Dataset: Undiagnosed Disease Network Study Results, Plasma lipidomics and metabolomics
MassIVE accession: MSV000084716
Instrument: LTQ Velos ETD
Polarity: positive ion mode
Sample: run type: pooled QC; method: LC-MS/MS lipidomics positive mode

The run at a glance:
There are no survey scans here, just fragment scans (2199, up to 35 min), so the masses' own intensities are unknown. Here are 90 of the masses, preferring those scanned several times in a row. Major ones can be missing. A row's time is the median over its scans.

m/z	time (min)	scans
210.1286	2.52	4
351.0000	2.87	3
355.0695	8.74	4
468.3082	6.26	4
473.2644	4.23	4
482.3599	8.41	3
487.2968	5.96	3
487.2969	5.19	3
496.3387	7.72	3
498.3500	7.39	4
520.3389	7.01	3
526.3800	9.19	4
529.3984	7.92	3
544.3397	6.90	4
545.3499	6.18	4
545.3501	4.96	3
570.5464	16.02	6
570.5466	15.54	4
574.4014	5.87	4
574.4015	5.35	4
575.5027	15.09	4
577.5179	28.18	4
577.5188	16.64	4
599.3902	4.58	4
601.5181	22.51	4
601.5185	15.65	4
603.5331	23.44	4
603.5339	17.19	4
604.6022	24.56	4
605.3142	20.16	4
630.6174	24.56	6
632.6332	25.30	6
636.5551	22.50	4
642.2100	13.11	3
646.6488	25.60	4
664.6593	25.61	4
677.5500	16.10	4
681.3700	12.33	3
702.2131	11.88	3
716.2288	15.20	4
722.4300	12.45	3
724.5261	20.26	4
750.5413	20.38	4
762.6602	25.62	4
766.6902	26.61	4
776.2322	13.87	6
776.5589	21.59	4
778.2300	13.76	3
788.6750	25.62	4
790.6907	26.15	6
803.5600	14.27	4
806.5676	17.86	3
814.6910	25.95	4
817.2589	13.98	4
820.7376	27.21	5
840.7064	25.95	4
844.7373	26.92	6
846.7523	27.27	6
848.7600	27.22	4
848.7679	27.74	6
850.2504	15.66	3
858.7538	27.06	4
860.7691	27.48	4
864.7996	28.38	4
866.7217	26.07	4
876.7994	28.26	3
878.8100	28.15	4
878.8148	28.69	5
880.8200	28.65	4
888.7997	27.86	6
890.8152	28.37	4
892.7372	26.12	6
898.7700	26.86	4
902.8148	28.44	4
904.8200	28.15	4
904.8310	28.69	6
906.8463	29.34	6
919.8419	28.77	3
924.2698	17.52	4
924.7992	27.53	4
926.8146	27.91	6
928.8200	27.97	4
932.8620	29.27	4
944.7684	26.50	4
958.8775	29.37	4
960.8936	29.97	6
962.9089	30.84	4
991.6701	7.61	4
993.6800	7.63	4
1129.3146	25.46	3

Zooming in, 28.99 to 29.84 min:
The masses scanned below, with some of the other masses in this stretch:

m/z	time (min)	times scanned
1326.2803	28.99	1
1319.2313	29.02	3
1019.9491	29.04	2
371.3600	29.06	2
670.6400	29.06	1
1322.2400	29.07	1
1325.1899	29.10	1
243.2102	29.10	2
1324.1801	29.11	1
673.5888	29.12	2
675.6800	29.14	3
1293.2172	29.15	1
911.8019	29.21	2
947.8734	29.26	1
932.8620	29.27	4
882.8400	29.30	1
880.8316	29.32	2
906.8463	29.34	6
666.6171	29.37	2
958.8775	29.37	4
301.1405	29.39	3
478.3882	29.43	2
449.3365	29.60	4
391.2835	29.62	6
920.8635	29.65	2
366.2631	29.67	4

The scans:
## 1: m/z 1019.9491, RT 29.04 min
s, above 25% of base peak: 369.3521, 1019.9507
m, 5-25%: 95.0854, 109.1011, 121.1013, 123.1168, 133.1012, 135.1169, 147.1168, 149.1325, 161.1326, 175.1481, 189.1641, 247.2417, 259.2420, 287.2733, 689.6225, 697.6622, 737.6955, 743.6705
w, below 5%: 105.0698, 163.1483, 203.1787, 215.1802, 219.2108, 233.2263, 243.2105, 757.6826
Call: Likely formula C72H122O2 ([M+H]+, ion C72H123O2+). A better scan would help confirm this. (p = 0.71).
Ranked candidates for C72H122O2 [M+H]+:
0.25 CC(C)CCCC(C)C1CCC2C3CC=C4CC(CCCCCCCCC=CCCCCCCCC(=O)OC5CCC6(C)C(=CCC7C6CCC6(C)C(C(C)CCCC(C)C)CCC76)C5)CCC4(C)C3CCC12C
0.75 not listed

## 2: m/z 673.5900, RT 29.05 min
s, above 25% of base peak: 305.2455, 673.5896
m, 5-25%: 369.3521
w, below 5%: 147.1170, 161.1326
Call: Peaks explained: 369.3521 C27H45+, 305.2455 C18H34NaO2+. Likely formula C45H78O2 ([M+Na]+, ion C45H78NaO2+). (p = 0.81) Likely class: Steroids and steroid derivatives.

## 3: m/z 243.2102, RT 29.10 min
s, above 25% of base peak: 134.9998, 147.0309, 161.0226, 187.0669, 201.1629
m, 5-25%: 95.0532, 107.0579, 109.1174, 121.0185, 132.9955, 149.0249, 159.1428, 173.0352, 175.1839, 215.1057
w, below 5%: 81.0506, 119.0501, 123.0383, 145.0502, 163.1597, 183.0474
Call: Ion formula C18H27+; adduct and structure open. A better scan would help confirm this. Much of the strong signal is not assigned to this ion.

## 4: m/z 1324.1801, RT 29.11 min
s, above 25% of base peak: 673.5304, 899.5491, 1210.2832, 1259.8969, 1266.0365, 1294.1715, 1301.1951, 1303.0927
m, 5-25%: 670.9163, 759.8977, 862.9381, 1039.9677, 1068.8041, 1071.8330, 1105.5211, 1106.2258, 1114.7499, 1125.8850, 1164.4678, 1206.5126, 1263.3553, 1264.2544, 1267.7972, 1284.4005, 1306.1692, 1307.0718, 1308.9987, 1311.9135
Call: Best ion formula, uncertain: C90H156NaO4+. Another ion of the same compound would help confirm this.

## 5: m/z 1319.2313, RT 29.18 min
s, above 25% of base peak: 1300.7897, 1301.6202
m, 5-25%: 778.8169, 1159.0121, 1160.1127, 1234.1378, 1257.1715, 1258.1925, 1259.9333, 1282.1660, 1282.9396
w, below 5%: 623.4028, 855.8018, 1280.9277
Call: Ion formula C90H160NO4+; adduct and structure open. Another ion of the same compound would help confirm this.

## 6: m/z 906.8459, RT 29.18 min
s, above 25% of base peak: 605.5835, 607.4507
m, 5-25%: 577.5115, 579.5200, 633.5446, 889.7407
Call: Best ion formula, uncertain: C57H112NO6+. A better scan would help confirm this.

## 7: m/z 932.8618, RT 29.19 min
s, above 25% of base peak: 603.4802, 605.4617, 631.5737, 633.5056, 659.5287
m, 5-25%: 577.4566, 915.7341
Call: Best ion formula, uncertain: C59H114NO6+. Much of the strong signal is not assigned to this ion.

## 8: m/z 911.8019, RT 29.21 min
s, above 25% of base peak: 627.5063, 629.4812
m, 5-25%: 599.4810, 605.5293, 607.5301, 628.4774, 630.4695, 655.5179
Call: Ion formula C57H108NaO6+; adduct and structure open. A better scan would help confirm this. Much of the strong signal is not assigned to this ion.

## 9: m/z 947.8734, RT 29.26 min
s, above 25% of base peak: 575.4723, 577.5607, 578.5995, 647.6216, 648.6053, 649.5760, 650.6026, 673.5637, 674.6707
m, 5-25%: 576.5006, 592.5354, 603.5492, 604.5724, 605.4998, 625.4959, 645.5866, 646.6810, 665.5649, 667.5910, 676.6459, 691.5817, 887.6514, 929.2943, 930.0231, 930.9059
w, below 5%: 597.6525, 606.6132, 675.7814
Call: Best ion formula, uncertain: C59H115N2O6+. Another ion of the same compound would help confirm this. (p = 0.65)

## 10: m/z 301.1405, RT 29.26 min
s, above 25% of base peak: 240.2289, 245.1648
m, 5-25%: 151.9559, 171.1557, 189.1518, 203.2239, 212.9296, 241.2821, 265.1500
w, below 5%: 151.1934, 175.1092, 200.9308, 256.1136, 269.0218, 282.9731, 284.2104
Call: Best ion formula, uncertain: C16H22NaO4+. A better scan would help confirm this. Much of the strong signal is not assigned to this ion.

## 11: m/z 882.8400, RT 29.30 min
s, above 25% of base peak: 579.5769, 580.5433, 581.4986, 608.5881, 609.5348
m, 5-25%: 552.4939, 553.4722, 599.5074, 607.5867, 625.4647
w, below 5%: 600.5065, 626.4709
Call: Best ion formula, uncertain: C55H110NO6+. The selected precursor is its M+2 isotope peak.

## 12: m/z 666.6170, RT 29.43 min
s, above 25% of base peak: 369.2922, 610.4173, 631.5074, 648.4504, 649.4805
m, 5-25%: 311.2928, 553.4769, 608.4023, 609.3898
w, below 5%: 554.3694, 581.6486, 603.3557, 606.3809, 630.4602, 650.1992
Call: Best ion formula, uncertain: C45H80NO2+. A better scan would help confirm this. Much of the strong signal is not assigned to this ion.

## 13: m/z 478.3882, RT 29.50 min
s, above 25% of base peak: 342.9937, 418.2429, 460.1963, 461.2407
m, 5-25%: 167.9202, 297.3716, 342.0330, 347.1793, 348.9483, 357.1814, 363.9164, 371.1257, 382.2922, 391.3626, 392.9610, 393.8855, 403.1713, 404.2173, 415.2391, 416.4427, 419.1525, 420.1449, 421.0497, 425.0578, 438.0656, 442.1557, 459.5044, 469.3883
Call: Best ion formula, uncertain: C29H52NO4+. A better scan would help confirm this. Much of the strong signal is not assigned to this ion.

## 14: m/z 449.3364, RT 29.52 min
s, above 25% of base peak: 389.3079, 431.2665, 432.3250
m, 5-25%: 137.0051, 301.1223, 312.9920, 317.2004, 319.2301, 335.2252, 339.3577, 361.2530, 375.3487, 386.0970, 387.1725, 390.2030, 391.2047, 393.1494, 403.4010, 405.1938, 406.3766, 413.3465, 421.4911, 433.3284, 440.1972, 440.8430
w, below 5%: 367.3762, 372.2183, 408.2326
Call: Best ion formula, uncertain: C26H45N2O4+. A better scan would help confirm this. Much of the strong signal is not assigned to this ion.

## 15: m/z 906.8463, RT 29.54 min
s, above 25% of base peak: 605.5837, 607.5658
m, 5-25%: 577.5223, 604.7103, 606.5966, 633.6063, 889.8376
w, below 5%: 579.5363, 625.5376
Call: Ion formula C57H112NO6+; adduct and structure open. (p = 1.00) Likely class: Glycerolipids.

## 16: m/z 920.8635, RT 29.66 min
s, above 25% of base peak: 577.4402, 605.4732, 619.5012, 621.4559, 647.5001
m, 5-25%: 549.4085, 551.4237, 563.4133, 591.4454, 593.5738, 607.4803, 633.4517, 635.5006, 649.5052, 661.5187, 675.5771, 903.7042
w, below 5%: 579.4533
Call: Best ion formula, uncertain: C58H114NO6+. Much of the strong signal is not assigned to this ion.

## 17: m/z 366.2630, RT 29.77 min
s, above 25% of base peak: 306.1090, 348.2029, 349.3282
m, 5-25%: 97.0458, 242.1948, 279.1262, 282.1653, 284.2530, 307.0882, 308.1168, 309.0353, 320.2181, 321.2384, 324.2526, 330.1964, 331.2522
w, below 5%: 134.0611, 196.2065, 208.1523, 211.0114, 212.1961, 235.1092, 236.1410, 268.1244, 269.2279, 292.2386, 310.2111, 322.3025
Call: Best ion formula, uncertain: C21H36NO4+. A better scan would help confirm this. Much of the strong signal is not assigned to this ion.

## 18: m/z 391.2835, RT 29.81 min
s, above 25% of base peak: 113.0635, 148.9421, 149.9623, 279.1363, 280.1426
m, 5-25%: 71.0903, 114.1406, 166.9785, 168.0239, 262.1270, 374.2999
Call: Best ion formula, uncertain: C24H39O4+. A better scan would help confirm this. Much of the strong signal is not assigned to this ion.

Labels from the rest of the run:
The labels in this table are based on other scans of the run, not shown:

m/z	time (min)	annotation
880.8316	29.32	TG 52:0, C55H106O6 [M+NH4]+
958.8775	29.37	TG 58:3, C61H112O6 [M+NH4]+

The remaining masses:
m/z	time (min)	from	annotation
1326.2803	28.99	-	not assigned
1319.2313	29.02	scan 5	probably C90H160NO4+
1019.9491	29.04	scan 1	probably C72H122O2 [M+H]+
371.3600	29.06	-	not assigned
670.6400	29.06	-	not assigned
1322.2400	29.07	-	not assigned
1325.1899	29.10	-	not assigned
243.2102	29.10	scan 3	probably C18H27+ (the spectrum may be mixed)
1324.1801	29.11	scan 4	tentatively C90H156NaO4+
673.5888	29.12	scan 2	probably C45H78O2 [M+Na]+
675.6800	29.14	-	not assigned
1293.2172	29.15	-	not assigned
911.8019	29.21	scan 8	probably C57H108NaO6+ (the spectrum may be mixed)
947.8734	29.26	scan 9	tentatively C59H115N2O6+
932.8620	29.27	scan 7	tentatively C59H114NO6+ (the spectrum may be mixed)
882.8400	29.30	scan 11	perhaps an isotope peak of C55H110NO6+
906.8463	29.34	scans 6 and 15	tentatively C57H112NO6+
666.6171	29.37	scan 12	tentatively C45H80NO2+ (the spectrum may be mixed)
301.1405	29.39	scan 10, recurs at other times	tentatively C16H22NaO4+ (the spectrum may be mixed) (perhaps background, or a peak's tail)
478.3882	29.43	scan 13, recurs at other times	tentatively C29H52NO4+ (the spectrum may be mixed) (perhaps background, or a peak's tail)
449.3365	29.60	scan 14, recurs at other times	tentatively C26H45N2O4+ (the spectrum may be mixed) (perhaps background, or a peak's tail)
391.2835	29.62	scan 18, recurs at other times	tentatively C24H39O4+ (the spectrum may be mixed) (perhaps background, or a peak's tail)
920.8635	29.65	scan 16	tentatively C58H114NO6+ (the spectrum may be mixed)
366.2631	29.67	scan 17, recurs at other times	tentatively C21H36NO4+ (the spectrum may be mixed) (perhaps background, or a peak's tail)